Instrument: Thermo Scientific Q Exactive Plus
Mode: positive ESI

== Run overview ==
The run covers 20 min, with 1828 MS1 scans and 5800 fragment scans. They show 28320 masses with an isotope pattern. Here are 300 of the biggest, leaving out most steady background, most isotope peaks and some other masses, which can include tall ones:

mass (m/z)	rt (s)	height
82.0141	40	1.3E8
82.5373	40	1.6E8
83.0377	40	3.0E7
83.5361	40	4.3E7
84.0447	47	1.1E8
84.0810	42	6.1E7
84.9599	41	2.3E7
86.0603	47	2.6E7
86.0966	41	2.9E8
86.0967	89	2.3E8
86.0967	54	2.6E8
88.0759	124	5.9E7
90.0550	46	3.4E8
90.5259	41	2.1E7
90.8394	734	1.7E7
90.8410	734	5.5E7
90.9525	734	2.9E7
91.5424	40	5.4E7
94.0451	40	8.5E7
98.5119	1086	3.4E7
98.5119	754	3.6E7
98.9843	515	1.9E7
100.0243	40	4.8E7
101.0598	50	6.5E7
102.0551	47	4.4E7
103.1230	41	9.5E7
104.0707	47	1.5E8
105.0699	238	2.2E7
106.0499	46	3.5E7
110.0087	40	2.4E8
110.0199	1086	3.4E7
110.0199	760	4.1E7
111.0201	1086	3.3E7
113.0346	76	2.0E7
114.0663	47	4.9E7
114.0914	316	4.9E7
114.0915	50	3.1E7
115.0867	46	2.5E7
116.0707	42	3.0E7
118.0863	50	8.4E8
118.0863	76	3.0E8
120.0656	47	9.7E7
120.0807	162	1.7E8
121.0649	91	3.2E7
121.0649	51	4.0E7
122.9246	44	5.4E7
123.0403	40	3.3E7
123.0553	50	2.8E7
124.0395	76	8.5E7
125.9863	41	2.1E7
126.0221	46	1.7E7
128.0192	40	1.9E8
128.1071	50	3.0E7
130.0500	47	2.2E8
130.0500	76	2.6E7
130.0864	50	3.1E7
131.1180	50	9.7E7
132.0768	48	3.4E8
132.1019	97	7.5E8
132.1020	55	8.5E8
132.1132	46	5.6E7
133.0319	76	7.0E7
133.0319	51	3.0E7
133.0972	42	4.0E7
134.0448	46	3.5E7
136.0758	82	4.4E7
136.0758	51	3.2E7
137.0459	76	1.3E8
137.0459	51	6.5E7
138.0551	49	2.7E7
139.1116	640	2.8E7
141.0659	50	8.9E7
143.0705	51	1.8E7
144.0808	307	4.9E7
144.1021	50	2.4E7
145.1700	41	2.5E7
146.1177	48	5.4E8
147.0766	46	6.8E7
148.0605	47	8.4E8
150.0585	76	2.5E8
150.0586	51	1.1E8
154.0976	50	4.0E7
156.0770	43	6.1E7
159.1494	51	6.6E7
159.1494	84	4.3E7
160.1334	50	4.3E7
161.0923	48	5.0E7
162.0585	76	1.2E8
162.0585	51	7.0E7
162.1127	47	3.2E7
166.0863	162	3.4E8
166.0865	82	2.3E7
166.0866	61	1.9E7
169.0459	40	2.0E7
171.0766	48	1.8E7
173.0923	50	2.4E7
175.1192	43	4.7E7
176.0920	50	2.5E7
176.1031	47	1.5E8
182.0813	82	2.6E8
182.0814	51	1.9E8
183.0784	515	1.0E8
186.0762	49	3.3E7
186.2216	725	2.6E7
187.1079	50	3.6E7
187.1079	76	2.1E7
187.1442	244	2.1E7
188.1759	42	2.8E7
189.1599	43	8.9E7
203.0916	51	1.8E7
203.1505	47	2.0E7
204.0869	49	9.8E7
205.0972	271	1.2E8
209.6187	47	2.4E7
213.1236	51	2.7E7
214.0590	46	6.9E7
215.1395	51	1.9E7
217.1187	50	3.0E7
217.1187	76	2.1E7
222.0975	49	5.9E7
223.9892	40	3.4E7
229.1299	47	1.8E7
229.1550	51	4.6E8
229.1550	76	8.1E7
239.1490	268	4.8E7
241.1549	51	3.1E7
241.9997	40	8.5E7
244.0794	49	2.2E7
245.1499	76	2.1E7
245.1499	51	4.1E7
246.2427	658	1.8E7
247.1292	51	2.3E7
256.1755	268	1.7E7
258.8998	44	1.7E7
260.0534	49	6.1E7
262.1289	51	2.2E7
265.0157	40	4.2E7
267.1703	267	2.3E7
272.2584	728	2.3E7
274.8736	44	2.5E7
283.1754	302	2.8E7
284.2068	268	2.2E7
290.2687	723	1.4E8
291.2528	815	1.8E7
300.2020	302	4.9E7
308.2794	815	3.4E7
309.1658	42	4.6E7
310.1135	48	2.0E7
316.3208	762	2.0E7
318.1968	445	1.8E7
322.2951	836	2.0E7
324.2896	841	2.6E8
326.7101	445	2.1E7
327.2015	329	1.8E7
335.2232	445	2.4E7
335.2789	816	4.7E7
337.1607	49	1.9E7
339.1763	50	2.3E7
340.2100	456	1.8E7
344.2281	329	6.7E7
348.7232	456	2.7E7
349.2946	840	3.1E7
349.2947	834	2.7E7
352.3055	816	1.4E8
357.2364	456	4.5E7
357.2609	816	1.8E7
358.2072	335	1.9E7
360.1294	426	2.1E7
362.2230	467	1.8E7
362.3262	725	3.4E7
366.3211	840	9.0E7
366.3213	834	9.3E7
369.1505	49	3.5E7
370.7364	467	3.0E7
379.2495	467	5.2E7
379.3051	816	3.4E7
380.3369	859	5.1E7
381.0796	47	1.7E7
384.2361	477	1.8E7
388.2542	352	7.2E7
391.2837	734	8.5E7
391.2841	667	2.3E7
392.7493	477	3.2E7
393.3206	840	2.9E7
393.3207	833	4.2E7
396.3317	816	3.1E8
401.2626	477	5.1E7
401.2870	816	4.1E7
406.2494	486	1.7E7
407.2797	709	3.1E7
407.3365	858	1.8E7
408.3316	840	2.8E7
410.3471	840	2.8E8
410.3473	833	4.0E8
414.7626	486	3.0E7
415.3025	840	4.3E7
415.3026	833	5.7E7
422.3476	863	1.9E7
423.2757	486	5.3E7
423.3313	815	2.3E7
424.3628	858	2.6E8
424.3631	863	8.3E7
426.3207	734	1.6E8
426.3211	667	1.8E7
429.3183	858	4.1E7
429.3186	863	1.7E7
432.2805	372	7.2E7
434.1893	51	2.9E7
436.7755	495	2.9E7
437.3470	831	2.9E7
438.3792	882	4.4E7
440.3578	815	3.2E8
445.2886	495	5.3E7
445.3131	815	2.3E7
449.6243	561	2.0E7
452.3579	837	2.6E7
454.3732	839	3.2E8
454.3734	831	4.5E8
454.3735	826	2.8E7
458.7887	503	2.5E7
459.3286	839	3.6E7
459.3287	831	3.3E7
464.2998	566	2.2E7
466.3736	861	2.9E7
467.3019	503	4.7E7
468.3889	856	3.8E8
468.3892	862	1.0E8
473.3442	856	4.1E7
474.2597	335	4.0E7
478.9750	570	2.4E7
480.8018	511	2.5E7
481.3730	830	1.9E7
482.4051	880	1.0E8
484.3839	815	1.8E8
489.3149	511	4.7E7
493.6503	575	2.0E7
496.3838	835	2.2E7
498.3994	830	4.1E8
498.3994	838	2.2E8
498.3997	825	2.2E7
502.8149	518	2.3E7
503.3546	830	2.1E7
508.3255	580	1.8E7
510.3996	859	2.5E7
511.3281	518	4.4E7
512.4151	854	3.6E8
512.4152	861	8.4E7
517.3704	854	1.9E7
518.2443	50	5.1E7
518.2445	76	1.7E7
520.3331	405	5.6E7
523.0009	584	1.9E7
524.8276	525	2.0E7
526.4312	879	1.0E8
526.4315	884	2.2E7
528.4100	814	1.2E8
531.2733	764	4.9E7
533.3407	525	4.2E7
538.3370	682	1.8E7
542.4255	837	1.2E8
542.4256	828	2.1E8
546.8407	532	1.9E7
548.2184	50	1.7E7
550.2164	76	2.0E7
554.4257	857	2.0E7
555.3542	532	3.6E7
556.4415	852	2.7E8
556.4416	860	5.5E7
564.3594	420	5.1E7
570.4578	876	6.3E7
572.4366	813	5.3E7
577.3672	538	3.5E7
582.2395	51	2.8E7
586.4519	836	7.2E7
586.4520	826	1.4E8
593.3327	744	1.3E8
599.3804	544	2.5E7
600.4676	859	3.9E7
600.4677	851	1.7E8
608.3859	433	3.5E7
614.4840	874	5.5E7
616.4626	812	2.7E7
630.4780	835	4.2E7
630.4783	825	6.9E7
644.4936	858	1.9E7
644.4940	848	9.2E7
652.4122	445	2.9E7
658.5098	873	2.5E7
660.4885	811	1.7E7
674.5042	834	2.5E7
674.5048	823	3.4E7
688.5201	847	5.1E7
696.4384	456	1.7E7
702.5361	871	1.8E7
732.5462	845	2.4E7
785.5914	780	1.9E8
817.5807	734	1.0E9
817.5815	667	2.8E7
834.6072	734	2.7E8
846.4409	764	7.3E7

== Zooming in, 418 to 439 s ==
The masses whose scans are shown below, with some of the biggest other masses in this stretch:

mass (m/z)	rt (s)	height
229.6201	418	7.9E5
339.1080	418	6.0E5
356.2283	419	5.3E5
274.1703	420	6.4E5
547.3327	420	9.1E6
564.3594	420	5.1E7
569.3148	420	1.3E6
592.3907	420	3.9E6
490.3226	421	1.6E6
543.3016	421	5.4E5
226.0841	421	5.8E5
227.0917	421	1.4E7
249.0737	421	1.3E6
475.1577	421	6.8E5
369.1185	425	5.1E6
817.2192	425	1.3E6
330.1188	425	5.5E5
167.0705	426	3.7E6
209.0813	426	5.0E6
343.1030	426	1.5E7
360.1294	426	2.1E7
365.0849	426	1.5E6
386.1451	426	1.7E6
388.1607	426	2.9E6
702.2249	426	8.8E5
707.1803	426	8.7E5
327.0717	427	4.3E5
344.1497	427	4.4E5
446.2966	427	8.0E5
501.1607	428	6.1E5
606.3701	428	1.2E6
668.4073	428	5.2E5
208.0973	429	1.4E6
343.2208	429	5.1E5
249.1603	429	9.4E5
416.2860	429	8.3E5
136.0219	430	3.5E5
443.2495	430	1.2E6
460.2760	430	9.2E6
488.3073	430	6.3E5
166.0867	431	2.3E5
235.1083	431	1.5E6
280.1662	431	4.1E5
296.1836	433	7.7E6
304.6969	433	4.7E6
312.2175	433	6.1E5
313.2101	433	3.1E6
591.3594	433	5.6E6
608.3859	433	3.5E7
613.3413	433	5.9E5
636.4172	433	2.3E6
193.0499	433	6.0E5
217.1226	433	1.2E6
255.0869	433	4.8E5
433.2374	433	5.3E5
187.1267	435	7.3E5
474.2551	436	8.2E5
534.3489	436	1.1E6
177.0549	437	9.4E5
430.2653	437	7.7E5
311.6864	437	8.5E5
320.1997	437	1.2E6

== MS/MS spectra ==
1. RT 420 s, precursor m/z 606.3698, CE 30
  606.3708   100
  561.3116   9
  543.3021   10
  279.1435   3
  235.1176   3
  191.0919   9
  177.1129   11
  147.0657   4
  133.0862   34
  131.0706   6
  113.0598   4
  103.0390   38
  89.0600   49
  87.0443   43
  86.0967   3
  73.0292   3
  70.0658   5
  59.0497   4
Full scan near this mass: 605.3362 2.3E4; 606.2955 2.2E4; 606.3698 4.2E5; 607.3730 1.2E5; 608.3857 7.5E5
Likely formula C26H52O14 ([M+NH4]+, ion C26H56NO14+).
Peaks:
606.3708: C26H56NO14+ precursor
561.3116: C24H49O14+ (loss of C2H7N)
543.3021: C24H47O13+
279.1435: C12H23O7+
235.1176: C10H19O6+
191.0919: C8H15O5+
177.1129: C8H17O4+
147.0657: C6H11O4+
131.0706: C6H11O3+
113.0598: C6H9O2+
103.0390: C4H7O3+
89.0600: C4H9O2+
87.0443: C4H7O2+
73.0292: C3H5O2+
59.0497: C3H7O+
Chance of each structure for C26H52O14 [M+NH4]+:
CCOC(=O)COCCOCCOCCOCCOCCOCCOCCOCCOCCOCCOCCO (in silico), p=11%
COC(=O)CCOCCOCCOCCOCCOCCOCCOCCOCCOCCOCCOCCO, p=6%
something else, p=83%

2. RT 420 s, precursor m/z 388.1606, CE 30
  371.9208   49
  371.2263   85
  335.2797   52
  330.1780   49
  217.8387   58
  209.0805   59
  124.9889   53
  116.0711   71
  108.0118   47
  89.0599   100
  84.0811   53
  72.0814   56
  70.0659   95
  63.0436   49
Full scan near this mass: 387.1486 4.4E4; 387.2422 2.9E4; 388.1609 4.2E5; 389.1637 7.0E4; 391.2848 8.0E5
Ion formula probably C17H26NO9+.
Peaks:
209.0805: C11H13O4+
116.0711: C5H10NO2+
89.0599: C4H9O2+
84.0811: C5H10N+
72.0814: C4H10N+
70.0659: C4H8N+
63.0436: C2H7O2+

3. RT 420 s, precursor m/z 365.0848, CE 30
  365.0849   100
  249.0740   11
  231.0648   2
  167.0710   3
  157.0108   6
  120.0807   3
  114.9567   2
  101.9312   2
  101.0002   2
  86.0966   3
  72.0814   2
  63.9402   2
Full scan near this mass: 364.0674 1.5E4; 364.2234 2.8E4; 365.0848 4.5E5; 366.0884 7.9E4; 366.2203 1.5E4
Fragments with one fitting formula: 167.0710 C9H11O3+, 120.0807 C8H10N+, 86.0966 C5H12N+, 72.0814 C4H10N+.

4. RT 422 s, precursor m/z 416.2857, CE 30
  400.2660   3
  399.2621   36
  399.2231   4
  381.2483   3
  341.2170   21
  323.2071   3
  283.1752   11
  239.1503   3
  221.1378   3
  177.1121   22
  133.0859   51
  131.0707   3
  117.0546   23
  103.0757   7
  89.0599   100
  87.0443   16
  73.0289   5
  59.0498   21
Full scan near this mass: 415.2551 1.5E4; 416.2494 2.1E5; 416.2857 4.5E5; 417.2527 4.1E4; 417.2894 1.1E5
Likely formula C18H38O9 ([M+NH4]+, ion C18H42NO9+). Likely class: Organooxygen compounds.
Peaks:
341.2170: C15H33O8+ (loss of C3H9NO)
283.1752: C12H27O7+
177.1121: C8H17O4+
117.0546: C5H9O3+
103.0757: C5H11O2+
89.0599: C4H9O2+
87.0443: C4H7O2+
73.0289: C3H5O2+
59.0498: C3H7O+
Chance of each structure for C18H38O9 [M+NH4]+:
CC(O)COC(C)COCCOCCOCCOCCOCCOCCO (in silico), p=13%
COCCOCCOCCOCCOCCOCCOCCOCCCO, p=5%
COCCOCCOCCOCCOCCOCCOCCOCCOC, p=5%
CC(CO)OCC(C)OCCOCCOCCOCCOCCOCCO (in silico), p=3%
something else, p=74%

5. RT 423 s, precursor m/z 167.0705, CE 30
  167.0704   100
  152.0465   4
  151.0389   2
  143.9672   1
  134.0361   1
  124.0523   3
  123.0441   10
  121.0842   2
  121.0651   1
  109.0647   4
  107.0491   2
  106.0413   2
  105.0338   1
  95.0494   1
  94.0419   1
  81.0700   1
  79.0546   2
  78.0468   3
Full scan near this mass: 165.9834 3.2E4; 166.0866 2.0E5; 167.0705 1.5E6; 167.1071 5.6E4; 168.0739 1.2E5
The ion is C9H11O3+.
Peaks:
167.0704: C9H11O3+ precursor
152.0465: C8H8O3+•
151.0389: C8H7O3+ (loss of CH4)
124.0523: C7H8O2+•
123.0441: C7H7O2+ (loss of C2H4O)
121.0651: C8H9O+ (loss of CH2O2)
109.0647: C7H9O+ (loss of C2H2O2)
107.0491: C7H7O+ (loss of C2H4O2)
106.0413: C7H6O+•
105.0338: C7H5O+ (loss of C2H6O2)
95.0494: C6H7O+ (loss of C3H4O2)
81.0700: C6H9+ (loss of C3H2O3)
79.0546: C6H7+ (loss of C3H4O3)
78.0468: C6H6+•

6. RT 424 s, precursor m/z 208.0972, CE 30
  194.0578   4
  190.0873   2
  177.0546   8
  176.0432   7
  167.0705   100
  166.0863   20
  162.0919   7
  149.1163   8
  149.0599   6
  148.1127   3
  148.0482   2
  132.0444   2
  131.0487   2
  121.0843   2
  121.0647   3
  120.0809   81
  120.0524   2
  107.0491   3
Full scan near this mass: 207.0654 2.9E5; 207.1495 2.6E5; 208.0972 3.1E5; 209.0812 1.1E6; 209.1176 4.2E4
The ion is C11H14NO3+. Likely class: Carboxylic acids and derivatives.
Peaks:
177.0546: C10H9O3+ (loss of CH5N)
167.0705: C9H11O3+ (loss of C2H3N)
166.0863: C9H12NO2+ (loss of C2H2O)
162.0919: C10H12NO+ (loss of CH2O2)
149.0599: C9H9O2+ (loss of C2H5NO)
120.0809: C8H10N+ (loss of C3H4O3)

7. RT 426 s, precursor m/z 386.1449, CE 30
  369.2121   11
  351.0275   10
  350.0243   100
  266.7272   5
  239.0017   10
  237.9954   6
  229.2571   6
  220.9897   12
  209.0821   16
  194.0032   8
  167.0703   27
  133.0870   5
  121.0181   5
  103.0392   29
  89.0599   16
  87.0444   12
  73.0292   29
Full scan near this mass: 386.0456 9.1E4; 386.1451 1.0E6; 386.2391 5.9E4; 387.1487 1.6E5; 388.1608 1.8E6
The ion is C17H24NO9+. This ion alone may not settle the call. Some main peaks are unassigned, so the spectrum may be mixed.

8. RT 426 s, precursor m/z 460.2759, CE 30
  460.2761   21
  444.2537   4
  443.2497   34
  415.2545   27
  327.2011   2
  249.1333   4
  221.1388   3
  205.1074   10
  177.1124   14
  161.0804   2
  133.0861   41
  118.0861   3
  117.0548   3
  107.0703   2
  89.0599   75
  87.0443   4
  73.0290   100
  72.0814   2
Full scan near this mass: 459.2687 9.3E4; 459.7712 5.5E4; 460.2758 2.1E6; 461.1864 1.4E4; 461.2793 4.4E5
Likely formula C19H38O11 ([M+NH4]+, ion C19H42NO11+). Likely class: Carboxylic acids and derivatives.
Peaks:
460.2761: C19H42NO11+ precursor
443.2497: C19H39O11+ (loss of NH3)
415.2545: C18H39O10+ (loss of CH3NO)
205.1074: C9H17O5+
177.1124: C8H17O4+
89.0599: C4H9O2+
73.0290: C3H5O2+
Chance of each structure for C19H38O11 [M+NH4]+:
O=COCCOCCOCCOCCOCCOCCOCCOCCOCCO (in silico), p=21%
something else, p=79%

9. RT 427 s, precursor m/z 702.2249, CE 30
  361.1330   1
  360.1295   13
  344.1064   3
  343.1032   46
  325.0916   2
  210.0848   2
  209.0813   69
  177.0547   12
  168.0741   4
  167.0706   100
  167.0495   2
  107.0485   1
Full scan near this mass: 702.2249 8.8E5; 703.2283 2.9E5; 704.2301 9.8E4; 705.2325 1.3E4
Ion formula probably C30H40NO18+.
Peaks:
360.1295: C15H22NO9+
343.1032: C15H19O9+
209.0813: C11H13O4+
177.0547: C10H9O3+
167.0706: C9H11O3+

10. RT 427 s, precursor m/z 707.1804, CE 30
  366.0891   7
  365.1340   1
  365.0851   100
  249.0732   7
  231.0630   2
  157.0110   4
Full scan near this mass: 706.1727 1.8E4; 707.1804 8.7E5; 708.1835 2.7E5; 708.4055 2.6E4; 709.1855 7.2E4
Ion formula probably C30H36NaO18+.
Peaks:
365.0851: C15H18NaO9+
249.0732: C11H14NaO5+

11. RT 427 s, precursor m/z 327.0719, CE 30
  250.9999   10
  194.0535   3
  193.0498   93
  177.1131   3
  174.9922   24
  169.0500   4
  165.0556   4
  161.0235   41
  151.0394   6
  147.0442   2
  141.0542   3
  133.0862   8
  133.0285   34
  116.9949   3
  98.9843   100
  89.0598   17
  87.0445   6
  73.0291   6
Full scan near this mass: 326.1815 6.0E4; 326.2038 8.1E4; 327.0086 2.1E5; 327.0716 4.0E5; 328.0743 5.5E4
Fragments with one fitting formula: 89.0598 C4H9O2+, 87.0445 C4H7O2+, 73.0291 C3H5O2+.

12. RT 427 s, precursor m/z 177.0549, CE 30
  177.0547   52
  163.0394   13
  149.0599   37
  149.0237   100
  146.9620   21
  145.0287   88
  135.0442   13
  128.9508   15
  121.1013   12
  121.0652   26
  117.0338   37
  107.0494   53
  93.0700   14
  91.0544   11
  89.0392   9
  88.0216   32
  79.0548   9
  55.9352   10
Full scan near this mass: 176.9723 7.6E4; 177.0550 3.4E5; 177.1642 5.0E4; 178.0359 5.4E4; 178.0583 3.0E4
The ion is C10H9O3+.
Peaks:
177.0547: C10H9O3+ precursor
163.0394: C9H7O3+ (loss of CH2)
149.0599: C9H9O2+ (loss of CO)
149.0237: C8H5O3+ (loss of C2H4)
145.0287: C9H5O2+ (loss of CH4O)
135.0442: C8H7O2+ (loss of C2H2O)
121.0652: C8H9O+ (loss of C2O2)
117.0338: C8H5O+ (loss of C2H4O2)
107.0494: C7H7O+ (loss of C3H2O2)
93.0700: C7H9+ (loss of C3O3)
91.0544: C7H7+ (loss of C3H2O3)
89.0392: C7H5+ (loss of C3H4O3)
79.0548: C6H7+ (loss of C4H2O3)

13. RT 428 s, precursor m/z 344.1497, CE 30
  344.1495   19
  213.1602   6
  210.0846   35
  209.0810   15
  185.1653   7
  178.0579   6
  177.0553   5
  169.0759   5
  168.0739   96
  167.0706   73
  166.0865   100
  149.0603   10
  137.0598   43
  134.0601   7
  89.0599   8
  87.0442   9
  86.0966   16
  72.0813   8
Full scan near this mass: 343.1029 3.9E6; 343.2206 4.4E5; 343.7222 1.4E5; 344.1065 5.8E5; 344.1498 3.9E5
Ion formula probably C19H22NO5+. The spectrum may be mixed.
Peaks:
344.1495: C19H22NO5+ precursor
209.0810: C11H13O4+
177.0553: C10H9O3+
167.0706: C9H11O3+
166.0865: C9H12NO2+
149.0603: C9H9O2+
137.0598: C8H9O2+
134.0601: C8H8NO+
87.0442: C4H7O2+
86.0966: C5H12N+
72.0813: C4H10N+

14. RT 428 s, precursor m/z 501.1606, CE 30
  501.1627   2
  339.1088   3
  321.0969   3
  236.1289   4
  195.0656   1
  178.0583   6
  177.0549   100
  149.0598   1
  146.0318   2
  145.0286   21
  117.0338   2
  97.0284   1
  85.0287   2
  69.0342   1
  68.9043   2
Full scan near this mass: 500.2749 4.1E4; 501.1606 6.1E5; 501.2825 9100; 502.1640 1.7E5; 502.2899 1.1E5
Likely formula C22H30O14 ([M+H-H2O]+, ion C22H29O13+). Likely class: Cinnamic acids and derivatives.
Peaks:
501.1627: C22H29O13+ precursor
177.0549: C10H9O3+
145.0286: C9H5O2+
Chance of each structure for C22H30O14 [M+H-H2O]+:
Sibiricose A5, COc1cc(C=CC(=O)OC2C(O)C(CO)OC2(CO)OC2OC(CO)C(O)C(O)C2O)ccc1O, p=8%
Arillatose B, COc1cc(C=CC(=O)OCC2OC(OC3(CO)OC(CO)C(O)C3O)C(O)C(O)C2O)ccc1O, p=6%
something else, p=86%

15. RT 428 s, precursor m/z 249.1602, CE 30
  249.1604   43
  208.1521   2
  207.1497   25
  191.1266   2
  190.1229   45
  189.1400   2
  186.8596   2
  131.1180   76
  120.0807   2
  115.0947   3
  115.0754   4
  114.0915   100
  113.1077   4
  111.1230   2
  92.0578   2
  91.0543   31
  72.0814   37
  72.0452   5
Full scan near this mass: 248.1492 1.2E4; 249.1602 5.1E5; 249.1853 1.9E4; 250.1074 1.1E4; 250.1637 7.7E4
The ion is C14H21N2O2+. Likely class: Benzene and substituted derivatives.
Peaks:
249.1604: C14H21N2O2+ precursor
207.1497: C12H19N2O+ (loss of C2H2O)
190.1229: C12H16NO+ (loss of C2H5NO)
131.1180: C6H15N2O+
114.0915: C6H12NO+
91.0543: C7H7+
72.0814: C4H10N+
72.0452: C3H6NO+

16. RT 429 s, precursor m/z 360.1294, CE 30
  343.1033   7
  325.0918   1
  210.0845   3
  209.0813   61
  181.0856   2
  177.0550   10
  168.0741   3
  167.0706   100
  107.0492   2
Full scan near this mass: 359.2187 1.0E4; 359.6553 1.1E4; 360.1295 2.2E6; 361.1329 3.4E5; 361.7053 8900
Likely formula C15H18O9 ([M+NH4]+, ion C15H22NO9+).
Peaks:
343.1033: C15H19O9+ (loss of NH3)
209.0813: C11H13O4+
177.0550: C10H9O3+
167.0706: C9H11O3+
Chance of each structure for C15H18O9 [M+NH4]+:
COc1cc(CCC(=O)OC(CC(=O)O)C(=O)O)cc(OC)c1O (in silico), p=21%
something else, p=79%

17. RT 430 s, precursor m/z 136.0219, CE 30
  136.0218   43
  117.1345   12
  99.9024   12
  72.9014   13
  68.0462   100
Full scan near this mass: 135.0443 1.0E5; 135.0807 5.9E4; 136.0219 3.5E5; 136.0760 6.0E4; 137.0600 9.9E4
Ion formula probably C7H6NS+. Some main peaks are unassigned, so the spectrum may be mixed.

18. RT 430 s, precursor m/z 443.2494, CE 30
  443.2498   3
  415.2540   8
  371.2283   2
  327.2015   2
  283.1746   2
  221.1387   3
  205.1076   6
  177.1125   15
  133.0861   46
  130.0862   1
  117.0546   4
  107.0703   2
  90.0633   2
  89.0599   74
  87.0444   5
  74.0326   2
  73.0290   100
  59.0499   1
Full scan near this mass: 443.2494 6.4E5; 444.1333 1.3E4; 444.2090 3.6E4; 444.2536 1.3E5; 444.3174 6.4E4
Appears at about the same time as scan 8, and the two masses fit one molecule, C19H38O11, as [M+NH4]+ there and [M+H]+ here. The ion is then C19H39O11+.
Peaks:
443.2498: C19H39O11+ precursor
415.2540: C18H39O10+ (loss of CO)
205.1076: C9H17O5+
177.1125: C8H17O4+
89.0599: C4H9O2+
87.0444: C4H7O2+
73.0290: C3H5O2+

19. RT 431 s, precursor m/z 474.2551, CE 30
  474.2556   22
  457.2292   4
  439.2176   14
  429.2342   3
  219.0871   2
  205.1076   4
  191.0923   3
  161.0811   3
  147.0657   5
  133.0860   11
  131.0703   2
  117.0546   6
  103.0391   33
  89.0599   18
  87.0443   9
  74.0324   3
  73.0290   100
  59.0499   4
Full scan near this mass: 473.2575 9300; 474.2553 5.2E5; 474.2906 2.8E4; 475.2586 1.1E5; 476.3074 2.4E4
Likely formula C19H36O12 ([M+NH4]+, ion C19H40NO12+).
Peaks:
474.2556: C19H40NO12+ precursor
439.2176: C19H35O11+ (loss of H2O + NH3)
205.1076: C9H17O5+
147.0657: C6H11O4+
117.0546: C5H9O3+
103.0391: C4H7O3+
89.0599: C4H9O2+
87.0443: C4H7O2+
73.0290: C3H5O2+
Chance of each structure for C19H36O12 [M+NH4]+:
O=COCCOCCOCCOCCOCCOCCOCCOCCOCC(=O)O (in silico), p=16%
something else, p=84%

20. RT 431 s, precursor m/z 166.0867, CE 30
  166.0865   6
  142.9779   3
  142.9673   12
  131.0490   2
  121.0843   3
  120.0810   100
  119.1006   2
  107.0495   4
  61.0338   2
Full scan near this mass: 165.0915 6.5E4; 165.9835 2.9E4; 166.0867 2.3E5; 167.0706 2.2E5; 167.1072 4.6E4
Tentatively Phenylalanine, NC(Cc1ccccc1)C(=O)O or a related isomer (C9H11NO2, [M+H]+). Likely class: Carboxylic acids and derivatives.
Peaks:
166.0865: C9H12NO2+ precursor
120.0810: C8H10N+ (loss of CH2O2)
Chance of each structure for C9H11NO2 [M+H]+:
Phenylalanine, NC(Cc1ccccc1)C(=O)O, p=45%
something else, p=55%

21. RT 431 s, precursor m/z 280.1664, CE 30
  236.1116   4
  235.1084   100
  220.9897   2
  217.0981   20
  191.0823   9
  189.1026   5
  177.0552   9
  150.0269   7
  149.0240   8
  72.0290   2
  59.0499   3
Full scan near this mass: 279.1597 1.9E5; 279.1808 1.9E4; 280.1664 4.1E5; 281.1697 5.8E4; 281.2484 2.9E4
Ion formula probably C14H22N3O3+.
Peaks:
235.1084: C12H15N2O3+ (loss of C2H7N)
217.0981: C12H13N2O2+
191.0823: C10H11N2O2+ (loss of C4H11NO)
189.1026: C11H13N2O+ (loss of C3H9NO2)
177.0552: C10H9O3+
149.0240: C8H5O3+

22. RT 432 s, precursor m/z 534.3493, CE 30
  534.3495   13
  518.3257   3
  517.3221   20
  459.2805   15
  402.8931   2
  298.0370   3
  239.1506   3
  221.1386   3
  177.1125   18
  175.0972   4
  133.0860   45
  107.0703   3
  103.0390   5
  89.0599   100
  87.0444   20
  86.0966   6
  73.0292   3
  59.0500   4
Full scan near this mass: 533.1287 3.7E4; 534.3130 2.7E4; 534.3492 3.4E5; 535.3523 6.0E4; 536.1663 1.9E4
Likely formula C23H48O12 ([M+NH4]+, ion C23H52NO12+). Likely class: Organooxygen compounds.
Peaks:
534.3495: C23H52NO12+ precursor
517.3221: C23H49O12+ (loss of NH3)
459.2805: C20H43O11+ (loss of C3H9NO)
177.1125: C8H17O4+
175.0972: C8H15O4+
103.0390: C4H7O3+
89.0599: C4H9O2+
87.0444: C4H7O2+
59.0500: C3H7O+

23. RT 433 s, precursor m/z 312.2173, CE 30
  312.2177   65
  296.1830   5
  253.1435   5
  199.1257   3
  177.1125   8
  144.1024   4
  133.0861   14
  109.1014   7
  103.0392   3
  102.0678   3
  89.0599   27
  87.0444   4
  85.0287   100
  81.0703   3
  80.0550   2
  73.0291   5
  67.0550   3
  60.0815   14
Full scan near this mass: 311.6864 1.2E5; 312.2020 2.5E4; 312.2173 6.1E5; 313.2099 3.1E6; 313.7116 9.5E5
[M+H]+ of CAR 10:2, C17H29NO4 (rule-based lipid annotation).
Peaks:
312.2177: C17H30NO4+ precursor
253.1435: C14H21O4+ (loss of C3H9N)
109.1014: C8H13+
87.0444: C4H7O2+
85.0287: C4H5O2+
73.0291: C3H5O2+
60.0815: C3H10N+

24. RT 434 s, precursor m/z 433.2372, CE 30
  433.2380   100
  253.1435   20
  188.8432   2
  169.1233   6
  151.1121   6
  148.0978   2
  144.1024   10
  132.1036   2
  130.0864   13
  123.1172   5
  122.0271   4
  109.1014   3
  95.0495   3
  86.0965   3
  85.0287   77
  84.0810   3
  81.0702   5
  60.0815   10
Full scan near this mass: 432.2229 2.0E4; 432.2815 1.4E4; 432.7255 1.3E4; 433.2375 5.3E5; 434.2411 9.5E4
Likely formula C20H36N2O6S ([M+H]+, ion C20H37N2O6S+).
Peaks:
433.2380: C20H37N2O6S+ precursor
253.1435: C14H21O4+
169.1233: C10H17O2+
151.1121: C10H15O+
144.1024: C7H14NO2+
130.0864: C6H12NO2+
123.1172: C9H15+
122.0271: C3H8NO2S+
109.1014: C8H13+
85.0287: C4H5O2+
81.0702: C6H9+
60.0815: C3H10N+
Chance of each structure for C20H36N2O6S [M+H]+:
CCCCCC=CC(CC(=O)OC(CC(=O)[O-])C[N+](C)(C)C)SCC(N)C(=O)O (in silico), p=14%
CCCCCC=CC(CC(=O)OC(CCC(=O)[O-])[N+](C)(C)C)SCC(N)C(=O)O (in silico), p=3%
something else, p=83%

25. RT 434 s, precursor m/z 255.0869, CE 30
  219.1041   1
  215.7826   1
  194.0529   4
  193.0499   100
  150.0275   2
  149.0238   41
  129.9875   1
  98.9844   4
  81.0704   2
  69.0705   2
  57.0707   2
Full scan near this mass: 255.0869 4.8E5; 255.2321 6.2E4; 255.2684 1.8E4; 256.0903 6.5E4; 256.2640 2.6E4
Likely formula C12H14O6 ([M+H]+, ion C12H15O6+). Likely class: Benzene and substituted derivatives.
Peaks:
193.0499: C10H9O4+ (loss of C2H6O2)
149.0238: C8H5O3+
Chance of each structure for C12H14O6 [M+H]+:
Bis(2-Hydroxyethyl) terephthalate, O=C(OCCO)c1ccc(C(=O)OCCO)cc1, p=31%
bis(2-hydroxyethyl) benzene-1,2-dicarboxylate, O=C(OCCO)c1ccccc1C(=O)OCCO, p=16%
something else, p=53%

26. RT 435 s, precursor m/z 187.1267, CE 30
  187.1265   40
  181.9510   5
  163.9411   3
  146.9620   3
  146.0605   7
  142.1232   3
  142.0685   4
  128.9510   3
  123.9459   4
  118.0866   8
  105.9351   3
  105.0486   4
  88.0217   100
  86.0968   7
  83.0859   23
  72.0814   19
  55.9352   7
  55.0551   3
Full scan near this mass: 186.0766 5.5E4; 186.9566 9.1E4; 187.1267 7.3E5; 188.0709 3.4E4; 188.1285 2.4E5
Fragments with one fitting formula: 86.0968 C5H12N+, 83.0859 C6H11+, 72.0814 C4H10N+.

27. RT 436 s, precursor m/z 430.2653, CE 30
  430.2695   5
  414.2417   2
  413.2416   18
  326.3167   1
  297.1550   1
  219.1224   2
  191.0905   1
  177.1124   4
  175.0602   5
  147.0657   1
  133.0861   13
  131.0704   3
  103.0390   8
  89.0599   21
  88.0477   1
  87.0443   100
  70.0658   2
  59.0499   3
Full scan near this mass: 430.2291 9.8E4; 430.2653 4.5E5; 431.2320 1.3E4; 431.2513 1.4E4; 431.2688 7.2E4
Likely formula C18H36O10 ([M+NH4]+, ion C18H40NO10+).
Peaks:
430.2695: C18H40NO10+ precursor
175.0602: C7H11O5+
103.0390: C4H7O3+
89.0599: C4H9O2+
87.0443: C4H7O2+
Chance of each structure for C18H36O10 [M+NH4]+:
CC(=O)OCCOCCOCCOCCOCCOCCOCCOCCO (in silico), p=19%
OCCOCCOCCOC=COCCOCCOCCOCCOCCO, p=4%
something else, p=77%

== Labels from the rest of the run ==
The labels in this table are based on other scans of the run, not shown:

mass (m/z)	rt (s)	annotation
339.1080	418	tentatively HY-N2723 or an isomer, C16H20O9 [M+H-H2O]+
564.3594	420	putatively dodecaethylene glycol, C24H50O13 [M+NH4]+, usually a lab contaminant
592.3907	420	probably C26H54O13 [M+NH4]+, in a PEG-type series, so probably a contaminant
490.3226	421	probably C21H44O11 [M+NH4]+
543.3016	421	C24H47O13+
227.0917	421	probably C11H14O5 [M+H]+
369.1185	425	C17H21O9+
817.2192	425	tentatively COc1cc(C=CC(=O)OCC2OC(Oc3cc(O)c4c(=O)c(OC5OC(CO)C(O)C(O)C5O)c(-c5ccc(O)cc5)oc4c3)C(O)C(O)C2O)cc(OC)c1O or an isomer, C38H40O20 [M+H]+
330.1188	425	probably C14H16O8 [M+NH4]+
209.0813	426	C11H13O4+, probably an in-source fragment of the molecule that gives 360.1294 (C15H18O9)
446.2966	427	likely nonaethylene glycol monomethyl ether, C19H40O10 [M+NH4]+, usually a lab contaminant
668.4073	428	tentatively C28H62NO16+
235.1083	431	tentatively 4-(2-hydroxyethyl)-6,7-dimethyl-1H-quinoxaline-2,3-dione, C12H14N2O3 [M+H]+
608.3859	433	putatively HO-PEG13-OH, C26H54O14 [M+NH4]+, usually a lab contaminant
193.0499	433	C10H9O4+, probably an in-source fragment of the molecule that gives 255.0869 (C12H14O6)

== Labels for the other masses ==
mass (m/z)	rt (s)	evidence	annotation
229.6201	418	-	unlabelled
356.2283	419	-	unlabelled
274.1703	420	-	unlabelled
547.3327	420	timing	probably [M+H]+ of the molecule that gives 564.3594 (putatively dodecaethylene glycol), usually a lab contaminant
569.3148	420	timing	probably [M+Na]+ of the molecule that gives 564.3594 (putatively dodecaethylene glycol), usually a lab contaminant
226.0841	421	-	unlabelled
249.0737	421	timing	probably [M+Na]+ of the molecule that gives 227.0917 (C11H14O5)
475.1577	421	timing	probably [2M+Na]+ of the molecule that gives 227.0917 (C11H14O5)
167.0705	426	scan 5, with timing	C9H11O3+, probably an in-source fragment of the molecule that gives 360.1294 (C15H18O9)
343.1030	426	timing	probably [M+H]+ of the molecule that gives 360.1294 (C15H18O9)
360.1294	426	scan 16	probably C15H18O9 [M+NH4]+
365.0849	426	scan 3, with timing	probably [M+Na]+ of the molecule that gives 360.1294 (C15H18O9)
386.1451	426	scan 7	probably C17H24NO9+ (the spectrum may be mixed)
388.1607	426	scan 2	tentatively C17H26NO9+
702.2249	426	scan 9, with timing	probably [2M+NH4]+ of the molecule that gives 360.1294 (C15H18O9)
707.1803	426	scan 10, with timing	probably [2M+Na]+ of the molecule that gives 360.1294 (C15H18O9)
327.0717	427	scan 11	unlabelled
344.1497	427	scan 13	tentatively C19H22NO5+ (the spectrum may be mixed)
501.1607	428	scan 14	probably C22H30O14 [M+H-H2O]+
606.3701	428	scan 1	probably C26H52O14 [M+NH4]+
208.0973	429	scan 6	C11H14NO3+
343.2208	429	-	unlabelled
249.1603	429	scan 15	C14H21N2O2+
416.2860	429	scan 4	probably C18H38O9 [M+NH4]+
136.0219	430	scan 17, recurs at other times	tentatively C7H6NS+ (the spectrum may be mixed) (perhaps background, or a peak's tail)
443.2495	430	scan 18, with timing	probably [M+H]+ of the molecule that gives 460.2760 (C19H38O11), in a PEG-type series, so probably a contaminant
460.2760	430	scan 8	probably C19H38O11 [M+NH4]+, in a PEG-type series, so probably a contaminant
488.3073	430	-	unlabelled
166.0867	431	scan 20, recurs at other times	tentatively Phenylalanine or an isomer, C9H11NO2 [M+H]+ (perhaps background, or a peak's tail)
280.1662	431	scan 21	tentatively C14H22N3O3+
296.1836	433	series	likely an ethoxylated polymer, in a series with steps of C2H4O
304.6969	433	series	likely an ethoxylated polymer, in a series with steps of C2H4O
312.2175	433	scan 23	CAR 10:2, C17H29NO4 [M+H]+
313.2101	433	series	likely an ethoxylated polymer, in a series with steps of C2H4O
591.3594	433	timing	probably [M+H]+ of the molecule that gives 608.3859 (putatively HO-PEG13-OH), usually a lab contaminant
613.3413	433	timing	probably [M+Na]+ of the molecule that gives 608.3859 (putatively HO-PEG13-OH), usually a lab contaminant
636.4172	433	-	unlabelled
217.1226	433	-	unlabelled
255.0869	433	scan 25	probably C12H14O6 [M+H]+
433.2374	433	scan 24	probably C20H36N2O6S [M+H]+
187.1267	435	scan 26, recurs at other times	unlabelled (perhaps background, or a peak's tail)
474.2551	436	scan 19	probably C19H36O12 [M+NH4]+
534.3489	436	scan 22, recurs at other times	probably C23H48O12 [M+NH4]+ (perhaps background, or a peak's tail)
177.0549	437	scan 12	C10H9O3+
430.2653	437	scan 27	probably C18H36O10 [M+NH4]+
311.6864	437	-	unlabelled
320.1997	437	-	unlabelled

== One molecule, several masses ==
- At 420 s, 3 masses probably come from one molecule, putatively dodecaethylene glycol (C24H50O13), usually a lab contaminant: 564.3594 [M+NH4]+, 547.3327 [M+H]+ and 569.3148 [M+Na]+.
- At 421 s, 3 masses probably come from one molecule, C11H14O5: 227.0917 [M+H]+, 249.0737 [M+Na]+ and 475.1577 [2M+Na]+.
- At 426 s, 7 masses probably come from one molecule, C15H18O9: 360.1294 [M+NH4]+, 343.1030 [M+H]+, 365.0849 [M+Na]+, 707.1803 [2M+Na]+, 702.2249 [2M+NH4]+, 167.0705 fragment and 209.0813 fragment.
- At 430 s, 2 masses probably come from one molecule, C19H38O11, in a PEG-type series, so probably a contaminant: 460.2760 [M+NH4]+ and 443.2495 [M+H]+.
- At 433 s, 3 masses probably come from one molecule, putatively HO-PEG13-OH (C26H54O14), usually a lab contaminant: 608.3859 [M+NH4]+, 591.3594 [M+H]+ and 613.3413 [M+Na]+.
- At 433 s, 2 masses probably come from one molecule, C12H14O6: 255.0869 [M+H]+ and 193.0499 fragment.